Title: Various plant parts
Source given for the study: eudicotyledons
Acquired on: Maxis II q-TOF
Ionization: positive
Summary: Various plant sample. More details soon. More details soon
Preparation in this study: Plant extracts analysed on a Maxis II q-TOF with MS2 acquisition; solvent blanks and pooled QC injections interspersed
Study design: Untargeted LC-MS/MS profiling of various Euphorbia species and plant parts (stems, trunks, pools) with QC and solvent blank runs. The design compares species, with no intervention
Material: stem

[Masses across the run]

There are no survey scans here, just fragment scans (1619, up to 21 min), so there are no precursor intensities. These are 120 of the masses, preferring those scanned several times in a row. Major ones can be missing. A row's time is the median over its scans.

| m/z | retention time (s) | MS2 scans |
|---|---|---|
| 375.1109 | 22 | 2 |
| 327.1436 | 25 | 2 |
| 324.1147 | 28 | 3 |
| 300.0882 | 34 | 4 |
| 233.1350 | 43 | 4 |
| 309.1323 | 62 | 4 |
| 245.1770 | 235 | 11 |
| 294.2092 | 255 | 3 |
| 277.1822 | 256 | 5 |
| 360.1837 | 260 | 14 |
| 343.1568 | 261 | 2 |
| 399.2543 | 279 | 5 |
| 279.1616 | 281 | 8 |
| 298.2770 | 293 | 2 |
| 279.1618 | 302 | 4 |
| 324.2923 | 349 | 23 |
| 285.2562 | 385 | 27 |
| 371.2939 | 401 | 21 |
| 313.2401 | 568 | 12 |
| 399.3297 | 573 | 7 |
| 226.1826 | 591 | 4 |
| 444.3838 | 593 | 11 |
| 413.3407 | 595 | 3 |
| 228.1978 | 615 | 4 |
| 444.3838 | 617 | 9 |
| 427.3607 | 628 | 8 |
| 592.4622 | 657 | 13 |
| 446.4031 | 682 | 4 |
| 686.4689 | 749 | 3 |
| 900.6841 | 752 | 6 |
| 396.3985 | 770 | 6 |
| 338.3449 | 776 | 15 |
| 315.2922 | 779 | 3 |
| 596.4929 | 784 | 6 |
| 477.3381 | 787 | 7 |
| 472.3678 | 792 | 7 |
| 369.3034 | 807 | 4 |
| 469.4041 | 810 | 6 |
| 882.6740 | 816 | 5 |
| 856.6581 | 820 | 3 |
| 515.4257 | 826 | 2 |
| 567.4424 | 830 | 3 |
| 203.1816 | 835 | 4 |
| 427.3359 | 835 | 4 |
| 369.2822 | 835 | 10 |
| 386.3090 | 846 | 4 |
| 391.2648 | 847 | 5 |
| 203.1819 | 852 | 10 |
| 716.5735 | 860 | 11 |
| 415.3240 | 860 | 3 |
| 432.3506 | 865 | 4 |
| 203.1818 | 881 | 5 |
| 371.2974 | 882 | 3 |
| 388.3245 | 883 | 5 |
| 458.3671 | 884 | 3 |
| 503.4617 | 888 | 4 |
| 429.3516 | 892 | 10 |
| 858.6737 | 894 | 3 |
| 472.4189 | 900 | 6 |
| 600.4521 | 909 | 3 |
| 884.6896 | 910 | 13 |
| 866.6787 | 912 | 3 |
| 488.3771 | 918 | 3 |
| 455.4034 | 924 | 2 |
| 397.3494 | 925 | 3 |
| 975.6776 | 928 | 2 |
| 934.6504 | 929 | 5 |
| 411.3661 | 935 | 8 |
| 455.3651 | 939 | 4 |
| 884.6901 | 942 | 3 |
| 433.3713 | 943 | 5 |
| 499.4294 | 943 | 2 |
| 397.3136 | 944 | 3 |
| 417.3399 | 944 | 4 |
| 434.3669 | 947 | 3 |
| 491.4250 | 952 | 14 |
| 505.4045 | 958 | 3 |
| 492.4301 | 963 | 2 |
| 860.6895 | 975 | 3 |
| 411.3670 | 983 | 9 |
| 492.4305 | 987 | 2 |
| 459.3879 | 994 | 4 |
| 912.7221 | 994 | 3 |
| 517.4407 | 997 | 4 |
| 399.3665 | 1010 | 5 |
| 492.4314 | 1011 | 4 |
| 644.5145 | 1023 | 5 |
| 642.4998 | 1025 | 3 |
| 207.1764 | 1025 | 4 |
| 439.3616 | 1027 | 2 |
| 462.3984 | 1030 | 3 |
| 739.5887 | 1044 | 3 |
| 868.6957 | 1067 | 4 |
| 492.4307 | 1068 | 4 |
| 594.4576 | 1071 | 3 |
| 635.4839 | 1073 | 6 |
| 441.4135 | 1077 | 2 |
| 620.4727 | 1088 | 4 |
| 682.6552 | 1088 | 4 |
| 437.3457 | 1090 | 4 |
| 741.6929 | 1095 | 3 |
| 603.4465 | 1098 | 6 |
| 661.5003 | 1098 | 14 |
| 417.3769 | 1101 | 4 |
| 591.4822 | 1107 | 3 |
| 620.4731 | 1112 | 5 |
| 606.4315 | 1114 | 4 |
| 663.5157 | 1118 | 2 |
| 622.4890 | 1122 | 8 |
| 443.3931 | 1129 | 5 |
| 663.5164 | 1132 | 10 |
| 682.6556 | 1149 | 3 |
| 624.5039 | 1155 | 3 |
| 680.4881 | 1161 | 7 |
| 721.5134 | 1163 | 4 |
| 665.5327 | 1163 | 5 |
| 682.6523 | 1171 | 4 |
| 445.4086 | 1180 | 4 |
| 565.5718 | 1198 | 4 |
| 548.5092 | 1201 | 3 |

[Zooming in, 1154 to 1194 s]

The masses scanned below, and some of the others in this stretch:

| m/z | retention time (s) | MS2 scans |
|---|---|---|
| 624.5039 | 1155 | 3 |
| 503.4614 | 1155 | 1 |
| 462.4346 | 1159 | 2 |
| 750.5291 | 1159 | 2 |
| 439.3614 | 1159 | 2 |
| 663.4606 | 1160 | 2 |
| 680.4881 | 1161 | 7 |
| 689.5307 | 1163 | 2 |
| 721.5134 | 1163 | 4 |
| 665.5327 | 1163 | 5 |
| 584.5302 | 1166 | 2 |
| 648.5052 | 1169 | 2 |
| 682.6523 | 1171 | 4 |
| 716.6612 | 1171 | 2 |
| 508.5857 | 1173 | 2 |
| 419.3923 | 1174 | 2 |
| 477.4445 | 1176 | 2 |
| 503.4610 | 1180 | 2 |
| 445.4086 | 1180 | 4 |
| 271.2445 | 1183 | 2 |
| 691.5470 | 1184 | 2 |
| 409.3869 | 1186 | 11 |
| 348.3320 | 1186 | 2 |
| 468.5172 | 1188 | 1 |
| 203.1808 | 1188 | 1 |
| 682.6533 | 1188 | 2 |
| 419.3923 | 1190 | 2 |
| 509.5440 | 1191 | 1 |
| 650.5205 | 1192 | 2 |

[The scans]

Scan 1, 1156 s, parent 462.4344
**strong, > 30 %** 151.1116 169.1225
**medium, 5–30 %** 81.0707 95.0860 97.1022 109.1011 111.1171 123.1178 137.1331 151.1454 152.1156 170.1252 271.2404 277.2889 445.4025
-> Ion C30H56NO2+, likely [M+NH4]+ of C30H52O2; structure open. (p = 0.75).
Peak formulas, by exact mass:
445.4025 C30H53O2+ (loss of NH3)
277.2889 C20H37+ (loss of C10H19NO2)
169.1225 C10H17O2+
151.1116 C10H15O+
137.1331 C10H17+
123.1178 C9H15+
111.1171 C8H15+
109.1011 C8H13+
97.1022 C7H13+
95.0860 C7H11+
81.0707 C6H9+

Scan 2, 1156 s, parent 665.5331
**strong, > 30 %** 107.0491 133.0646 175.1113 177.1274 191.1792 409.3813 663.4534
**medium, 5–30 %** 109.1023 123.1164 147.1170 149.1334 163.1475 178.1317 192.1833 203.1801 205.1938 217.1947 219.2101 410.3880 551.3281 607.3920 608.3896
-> Small ions: 109.1023 C8H13+.

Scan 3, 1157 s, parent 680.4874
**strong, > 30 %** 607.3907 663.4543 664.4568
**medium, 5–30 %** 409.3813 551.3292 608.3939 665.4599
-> [M+NH4]+ of C42H63O4P; best candidate, uncertain: Tris(2,4-di-tert-butylphenyl)phosphate, CC(C)(C)c1ccc(OP(=O)(Oc2ccc(C(C)(C)C)cc2C(C)(C)C)Oc2ccc(C(C)(C)C)cc2C(C)(C)C)c(C(C)(C)C)c1. (p = 0.66).
Structure candidates for C42H63O4P [M+NH4]+, most likely first:
Tris(2,4-di-tert-butylphenyl)phosphate, CC(C)(C)c1ccc(OP(=O)(Oc2ccc(C(C)(C)C)cc2C(C)(C)C)Oc2ccc(C(C)(C)C)cc2C(C)(C)C)c(C(C)(C)C)c1: 0.66
other: 0.34
Peak formulas, by exact mass:
663.4543 C42H64O4P+ (loss of NH3)
607.3907 C38H56O4P+ (loss of C4H11N)
551.3292 C34H48O4P+ (loss of C8H19N)
409.3813 C30H49+

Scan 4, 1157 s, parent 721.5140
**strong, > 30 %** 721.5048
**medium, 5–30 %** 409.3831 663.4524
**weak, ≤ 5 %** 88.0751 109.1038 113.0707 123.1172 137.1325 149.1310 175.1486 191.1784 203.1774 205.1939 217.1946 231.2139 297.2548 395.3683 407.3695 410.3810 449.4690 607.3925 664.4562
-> Small ions: 123.1172 C9H15+, 88.0751 C4H10NO+.

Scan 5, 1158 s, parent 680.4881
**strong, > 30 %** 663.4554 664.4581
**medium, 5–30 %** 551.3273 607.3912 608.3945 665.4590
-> [M+NH4]+ of C42H63O4P; best candidate, uncertain: Tris(2,4-di-tert-butylphenyl)phosphate, CC(C)(C)c1ccc(OP(=O)(Oc2ccc(C(C)(C)C)cc2C(C)(C)C)Oc2ccc(C(C)(C)C)cc2C(C)(C)C)c(C(C)(C)C)c1. (p = 0.67).
Structure candidates for C42H63O4P [M+NH4]+, most likely first:
Tris(2,4-di-tert-butylphenyl)phosphate, CC(C)(C)c1ccc(OP(=O)(Oc2ccc(C(C)(C)C)cc2C(C)(C)C)Oc2ccc(C(C)(C)C)cc2C(C)(C)C)c(C(C)(C)C)c1: 0.67
other: 0.33
Peak formulas, by exact mass:
663.4554 C42H64O4P+ (loss of NH3)
607.3912 C38H56O4P+ (loss of C4H11N)
551.3273 C34H48O4P+ (loss of C8H19N)

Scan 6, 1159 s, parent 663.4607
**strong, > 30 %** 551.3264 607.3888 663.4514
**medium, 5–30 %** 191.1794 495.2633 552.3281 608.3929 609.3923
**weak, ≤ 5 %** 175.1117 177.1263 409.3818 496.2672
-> Appears at about the same time as scan 3, and together they fit one molecule, C42H63O4P, as [M+NH4]+ there and [M+H]+ here. [M+H]+ of C42H63O4P; best candidate, uncertain: Tris(2,4-di-tert-butylphenyl)phosphate, CC(C)(C)c1ccc(OP(=O)(Oc2ccc(C(C)(C)C)cc2C(C)(C)C)Oc2ccc(C(C)(C)C)cc2C(C)(C)C)c(C(C)(C)C)c1. This scan alone may not settle the call. (p = 0.60).
Structure candidates for C42H63O4P [M+H]+, most likely first:
Tris(2,4-di-tert-butylphenyl)phosphate, CC(C)(C)c1ccc(OP(=O)(Oc2ccc(C(C)(C)C)cc2C(C)(C)C)Oc2ccc(C(C)(C)C)cc2C(C)(C)C)c(C(C)(C)C)c1: 0.60
other: 0.40
Peak formulas, by exact mass:
663.4514 C42H64O4P+ precursor
607.3888 C38H56O4P+ (loss of C4H8)
551.3264 C34H48O4P+ (loss of C8H16)
495.2633 C30H40O4P+ (loss of C12H24)
409.3818 C30H49+
191.1794 C14H23+
177.1263 C12H17O+
175.1117 C12H15O+

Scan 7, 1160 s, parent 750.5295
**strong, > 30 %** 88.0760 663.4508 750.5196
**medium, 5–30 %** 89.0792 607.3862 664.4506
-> Small ions: 88.0760 C4H10NO+. Candidate ion formulas, none certain: C39H77NO10P+, score 0.23.

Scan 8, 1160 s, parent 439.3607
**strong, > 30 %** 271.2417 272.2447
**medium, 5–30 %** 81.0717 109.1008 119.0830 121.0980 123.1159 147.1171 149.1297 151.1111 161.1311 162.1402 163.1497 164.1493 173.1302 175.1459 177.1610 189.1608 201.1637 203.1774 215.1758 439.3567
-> Composition C30H47O2+; not identified further. (p = 1.00).
Peak formulas, by exact mass:
439.3567 C30H47O2+ precursor
271.2417 C20H31+ (loss of C10H16O2)
203.1774 C15H23+
201.1637 C15H21+
175.1459 C13H19+
173.1302 C13H17+
163.1497 C12H19+
161.1311 C12H17+
151.1111 C10H15O+
147.1171 C11H15+
123.1159 C9H15+
109.1008 C8H13+

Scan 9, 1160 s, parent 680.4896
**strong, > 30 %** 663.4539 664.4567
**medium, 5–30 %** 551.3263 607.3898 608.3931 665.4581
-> [M+NH4]+ of C42H63O4P; best candidate, uncertain: Tris(2,4-di-tert-butylphenyl)phosphate, CC(C)(C)c1ccc(OP(=O)(Oc2ccc(C(C)(C)C)cc2C(C)(C)C)Oc2ccc(C(C)(C)C)cc2C(C)(C)C)c(C(C)(C)C)c1. (p = 0.67).
Structure candidates for C42H63O4P [M+NH4]+, most likely first:
Tris(2,4-di-tert-butylphenyl)phosphate, CC(C)(C)c1ccc(OP(=O)(Oc2ccc(C(C)(C)C)cc2C(C)(C)C)Oc2ccc(C(C)(C)C)cc2C(C)(C)C)c(C(C)(C)C)c1: 0.67
other: 0.33
Peak formulas, by exact mass:
663.4539 C42H64O4P+ (loss of NH3)
607.3898 C38H56O4P+ (loss of C4H11N)
551.3263 C34H48O4P+ (loss of C8H19N)

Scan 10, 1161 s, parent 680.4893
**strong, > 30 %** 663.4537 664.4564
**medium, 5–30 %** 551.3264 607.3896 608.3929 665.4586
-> [M+NH4]+ of C42H63O4P; best candidate, uncertain: Tris(2,4-di-tert-butylphenyl)phosphate, CC(C)(C)c1ccc(OP(=O)(Oc2ccc(C(C)(C)C)cc2C(C)(C)C)Oc2ccc(C(C)(C)C)cc2C(C)(C)C)c(C(C)(C)C)c1. (p = 0.67).
Structure candidates for C42H63O4P [M+NH4]+, most likely first:
Tris(2,4-di-tert-butylphenyl)phosphate, CC(C)(C)c1ccc(OP(=O)(Oc2ccc(C(C)(C)C)cc2C(C)(C)C)Oc2ccc(C(C)(C)C)cc2C(C)(C)C)c(C(C)(C)C)c1: 0.67
other: 0.33
Peak formulas, by exact mass:
663.4537 C42H64O4P+ (loss of NH3)
607.3896 C38H56O4P+ (loss of C4H11N)
551.3264 C34H48O4P+ (loss of C8H19N)

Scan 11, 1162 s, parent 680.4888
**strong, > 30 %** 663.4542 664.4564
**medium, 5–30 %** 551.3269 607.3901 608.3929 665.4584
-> [M+NH4]+ of C42H63O4P; best candidate, uncertain: Tris(2,4-di-tert-butylphenyl)phosphate, CC(C)(C)c1ccc(OP(=O)(Oc2ccc(C(C)(C)C)cc2C(C)(C)C)Oc2ccc(C(C)(C)C)cc2C(C)(C)C)c(C(C)(C)C)c1. (p = 0.67).
Structure candidates for C42H63O4P [M+NH4]+, most likely first:
Tris(2,4-di-tert-butylphenyl)phosphate, CC(C)(C)c1ccc(OP(=O)(Oc2ccc(C(C)(C)C)cc2C(C)(C)C)Oc2ccc(C(C)(C)C)cc2C(C)(C)C)c(C(C)(C)C)c1: 0.67
other: 0.33
Peak formulas, by exact mass:
663.4542 C42H64O4P+ (loss of NH3)
607.3901 C38H56O4P+ (loss of C4H11N)
551.3269 C34H48O4P+ (loss of C8H19N)

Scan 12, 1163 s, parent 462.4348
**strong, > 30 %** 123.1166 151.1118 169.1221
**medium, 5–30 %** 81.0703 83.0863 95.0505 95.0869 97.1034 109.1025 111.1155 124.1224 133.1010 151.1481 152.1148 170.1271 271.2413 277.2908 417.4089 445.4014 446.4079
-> Ion C30H56NO2+, likely [M+NH4]+ of C30H52O2; structure open. (p = 0.74).
Peak formulas, by exact mass:
445.4014 C30H53O2+ (loss of NH3)
417.4089 C29H53O+ (loss of CH3NO)
277.2908 C20H37+ (loss of C10H19NO2)
169.1221 C10H17O2+
151.1481 C11H19+
151.1118 C10H15O+
133.1010 C10H13+
123.1166 C9H15+
111.1155 C8H15+
109.1025 C8H13+
95.0869 C7H11+
95.0505 C6H7O+
83.0863 C6H11+
81.0703 C6H9+

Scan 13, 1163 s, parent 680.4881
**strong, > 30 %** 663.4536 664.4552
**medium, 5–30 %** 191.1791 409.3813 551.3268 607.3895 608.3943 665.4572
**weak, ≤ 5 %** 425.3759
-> Tentative composition C42H67NO4P+. (p = 0.67).
Peak formulas, by exact mass:
664.4552 C41H63NO4P+ (loss of CH4)
663.4536 C42H64O4P+ (loss of NH3)
607.3895 C38H56O4P+ (loss of C4H11N)
551.3268 C34H48O4P+ (loss of C8H19N)
425.3759 C30H49O+
409.3813 C30H49+
191.1791 C14H23+

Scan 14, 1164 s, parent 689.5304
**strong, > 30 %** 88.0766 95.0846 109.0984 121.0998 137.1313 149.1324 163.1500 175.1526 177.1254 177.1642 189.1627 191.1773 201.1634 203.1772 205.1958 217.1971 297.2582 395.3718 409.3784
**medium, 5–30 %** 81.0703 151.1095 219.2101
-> Tentative composition C44H69N2O4+. This ion alone may not settle the call. (p = 0.54).
Peak formulas, by exact mass:
297.2582 C22H33+
219.2101 C16H27+
217.1971 C16H25+
205.1958 C15H25+
201.1634 C15H21+
191.1773 C14H23+
189.1627 C14H21+
177.1642 C13H21+
177.1254 C12H17O+
137.1313 C10H17+
95.0846 C7H11+
88.0766 C4H10NO+
81.0703 C6H9+

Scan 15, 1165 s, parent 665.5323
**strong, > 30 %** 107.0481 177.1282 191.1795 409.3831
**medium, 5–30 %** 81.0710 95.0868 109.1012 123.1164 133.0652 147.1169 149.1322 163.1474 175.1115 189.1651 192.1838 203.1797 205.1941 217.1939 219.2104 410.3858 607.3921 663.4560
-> Small ions: 95.0868 C7H11+, 81.0710 C6H9+. Candidate ion formulas, none certain: C47H69O2+, score 0.11.

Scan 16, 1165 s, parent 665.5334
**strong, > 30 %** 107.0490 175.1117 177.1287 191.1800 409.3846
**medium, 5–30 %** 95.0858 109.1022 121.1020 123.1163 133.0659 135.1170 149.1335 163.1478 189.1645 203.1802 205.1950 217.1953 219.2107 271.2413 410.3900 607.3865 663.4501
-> Small ions: 109.1022 C8H13+. Candidate ion formulas, none certain: C47H69O2+, score 0.09.

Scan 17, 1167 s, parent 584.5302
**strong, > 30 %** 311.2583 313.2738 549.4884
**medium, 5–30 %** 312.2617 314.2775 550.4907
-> Ion C35H70NO5+, likely [M+NH4]+ of C35H66O5; structure open. (p = 0.99). Likely class: Glycerolipids.
Peak formulas, by exact mass:
549.4884 C35H65O4+ (loss of H2O + NH3)
313.2738 C19H37O3+
311.2583 C19H35O3+

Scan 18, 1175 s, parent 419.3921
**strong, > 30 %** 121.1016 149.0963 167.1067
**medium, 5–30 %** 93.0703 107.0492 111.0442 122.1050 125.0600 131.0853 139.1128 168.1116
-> Tentative composition C28H51O2+. (p = 0.53).
Peak formulas, by exact mass:
167.1067 C10H15O2+
149.0963 C10H13O+
139.1128 C9H15O+
131.0853 C10H11+
125.0600 C7H9O2+
111.0442 C6H7O2+
107.0492 C7H7O+
93.0703 C7H9+

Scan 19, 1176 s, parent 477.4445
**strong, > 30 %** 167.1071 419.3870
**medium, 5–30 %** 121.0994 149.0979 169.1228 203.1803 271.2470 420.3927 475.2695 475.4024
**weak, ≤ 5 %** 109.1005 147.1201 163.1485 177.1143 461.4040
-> Candidate ion formulas, none certain: C30H57N2O2+, score 0.15.

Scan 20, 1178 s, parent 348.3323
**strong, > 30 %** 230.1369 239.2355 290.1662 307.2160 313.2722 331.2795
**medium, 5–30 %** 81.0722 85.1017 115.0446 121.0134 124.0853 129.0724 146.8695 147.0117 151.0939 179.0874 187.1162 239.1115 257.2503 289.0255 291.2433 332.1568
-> Small ions: 85.1017 C6H13+.

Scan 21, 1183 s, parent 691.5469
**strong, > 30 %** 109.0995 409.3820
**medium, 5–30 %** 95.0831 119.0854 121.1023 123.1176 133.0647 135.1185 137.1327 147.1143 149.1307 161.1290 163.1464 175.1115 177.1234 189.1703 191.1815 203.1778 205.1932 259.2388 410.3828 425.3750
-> Small ions: 137.1327 C10H17+, 123.1176 C9H15+.

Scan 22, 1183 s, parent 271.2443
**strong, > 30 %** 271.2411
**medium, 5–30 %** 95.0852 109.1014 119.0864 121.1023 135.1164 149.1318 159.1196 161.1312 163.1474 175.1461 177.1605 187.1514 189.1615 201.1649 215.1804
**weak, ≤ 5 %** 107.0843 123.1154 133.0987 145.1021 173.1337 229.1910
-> Tentative composition C20H31+. (p = 0.80).
Peak formulas, by exact mass:
271.2411 C20H31+ precursor
215.1804 C16H23+ (loss of C4H8)
201.1649 C15H21+ (loss of C5H10)
189.1615 C14H21+ (loss of C6H10)
175.1461 C13H19+ (loss of C7H12)
173.1337 C13H17+ (loss of C7H14)
163.1474 C12H19+ (loss of C8H12)
161.1312 C12H17+ (loss of C8H14)
145.1021 C11H13+ (loss of C9H18)
135.1164 C10H15+ (loss of C10H16)
123.1154 C9H15+ (loss of C11H16)
119.0864 C9H11+ (loss of C11H20)
109.1014 C8H13+ (loss of C12H18)
107.0843 C8H11+ (loss of C12H20)
95.0852 C7H11+ (loss of C13H20)

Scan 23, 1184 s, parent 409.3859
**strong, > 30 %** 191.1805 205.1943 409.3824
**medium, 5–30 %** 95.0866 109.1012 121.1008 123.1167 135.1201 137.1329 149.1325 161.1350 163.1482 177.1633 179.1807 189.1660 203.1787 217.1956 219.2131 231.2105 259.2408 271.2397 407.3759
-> Composition C30H49+; not identified further. Possibly formed in the source. (p = 0.91).
Peak formulas, by exact mass:
271.2397 C20H31+ (loss of C10H18)
259.2408 C19H31+ (loss of C11H18)
231.2105 C17H27+ (loss of C13H22)
217.1956 C16H25+ (loss of C14H24)
205.1943 C15H25+
203.1787 C15H23+
191.1805 C14H23+
179.1807 C13H23+
177.1633 C13H21+
163.1482 C12H19+
137.1329 C10H17+
123.1167 C9H15+
109.1012 C8H13+
95.0866 C7H11+

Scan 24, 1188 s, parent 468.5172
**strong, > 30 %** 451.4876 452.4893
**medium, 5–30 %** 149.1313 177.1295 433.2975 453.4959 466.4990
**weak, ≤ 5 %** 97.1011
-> Ion C31H66NO+, likely [M+NH4]+ of C31H62O; structure open. This scan alone may not settle the call. (p = 0.79).
Peak formulas, by exact mass:
451.4876 C31H63O+ (loss of NH3)
97.1011 C7H13+

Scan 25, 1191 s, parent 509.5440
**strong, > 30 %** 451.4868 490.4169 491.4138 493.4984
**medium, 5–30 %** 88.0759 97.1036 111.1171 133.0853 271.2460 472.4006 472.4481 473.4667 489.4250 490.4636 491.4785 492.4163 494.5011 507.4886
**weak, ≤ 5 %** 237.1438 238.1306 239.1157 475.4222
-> Small ions: 111.1171 C8H15+, 88.0759 C4H10NO+.

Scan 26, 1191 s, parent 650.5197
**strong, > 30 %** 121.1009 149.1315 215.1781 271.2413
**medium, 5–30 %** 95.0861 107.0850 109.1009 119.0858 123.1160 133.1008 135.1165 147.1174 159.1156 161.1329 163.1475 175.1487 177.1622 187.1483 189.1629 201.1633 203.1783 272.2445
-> Ion C42H68NO4+, likely [M+NH4]+ of C42H64O4; structure open. (p = 0.98). Likely class: Prenol lipids.
Peak formulas, by exact mass:
271.2413 C20H31+
215.1781 C16H23+
203.1783 C15H23+
201.1633 C15H21+
189.1629 C14H21+
187.1483 C14H19+
177.1622 C13H21+
175.1487 C13H19+
163.1475 C12H19+
161.1329 C12H17+
159.1156 C12H15+
147.1174 C11H15+
135.1165 C10H15+
133.1008 C10H13+
123.1160 C9H15+
119.0858 C9H11+
109.1009 C8H13+
107.0850 C8H11+
95.0861 C7H11+

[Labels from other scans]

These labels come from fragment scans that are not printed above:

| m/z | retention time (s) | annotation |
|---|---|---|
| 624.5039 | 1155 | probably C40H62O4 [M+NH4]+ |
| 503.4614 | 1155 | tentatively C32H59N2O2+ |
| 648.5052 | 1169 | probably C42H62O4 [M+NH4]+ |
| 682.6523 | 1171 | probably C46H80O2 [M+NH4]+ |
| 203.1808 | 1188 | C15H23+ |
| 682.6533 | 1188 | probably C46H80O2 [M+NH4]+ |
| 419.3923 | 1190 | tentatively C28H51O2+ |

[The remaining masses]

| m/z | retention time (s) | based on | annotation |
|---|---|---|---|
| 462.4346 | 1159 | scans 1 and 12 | probably C30H52O2 [M+NH4]+ |
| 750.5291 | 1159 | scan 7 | unassigned |
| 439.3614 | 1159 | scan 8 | C30H47O2+ |
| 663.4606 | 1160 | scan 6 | tentatively Tris(2,4-di-tert-butylphenyl)phosphate, C42H63O4P [M+H]+, usually a lab contaminant |
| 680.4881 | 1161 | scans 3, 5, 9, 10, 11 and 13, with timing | probably [M+NH4]+ of the molecule that gives 663.4606 (tentatively Tris(2,4-di-tert-butylphenyl)phosphate), usually a lab contaminant |
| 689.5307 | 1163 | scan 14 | tentatively C44H69N2O4+ |
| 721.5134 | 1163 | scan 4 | unassigned |
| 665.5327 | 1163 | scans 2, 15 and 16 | unassigned |
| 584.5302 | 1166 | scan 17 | probably C35H66O5 [M+NH4]+ |
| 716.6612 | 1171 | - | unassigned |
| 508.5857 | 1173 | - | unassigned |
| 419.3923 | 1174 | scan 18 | tentatively C28H51O2+ |
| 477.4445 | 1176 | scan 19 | unassigned |
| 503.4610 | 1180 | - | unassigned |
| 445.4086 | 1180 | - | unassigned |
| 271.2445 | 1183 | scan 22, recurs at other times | tentatively C20H31+ (perhaps background, or a peak's tail) |
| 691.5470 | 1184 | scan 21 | unassigned |
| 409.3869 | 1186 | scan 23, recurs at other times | probably C30H49+ (perhaps background, or a peak's tail) |
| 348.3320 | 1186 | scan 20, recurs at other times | unassigned (perhaps background, or a peak's tail) |
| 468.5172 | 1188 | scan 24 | probably C31H62O [M+NH4]+ |
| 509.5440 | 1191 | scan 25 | unassigned |
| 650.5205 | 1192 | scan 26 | probably C42H64O4 [M+NH4]+ |

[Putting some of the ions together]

- At 1160 s, 2 masses probably come from one molecule, tentatively Tris(2,4-di-tert-butylphenyl)phosphate (C42H63O4P), usually a lab contaminant: 663.4606 [M+H]+ and 680.4881 [M+NH4]+.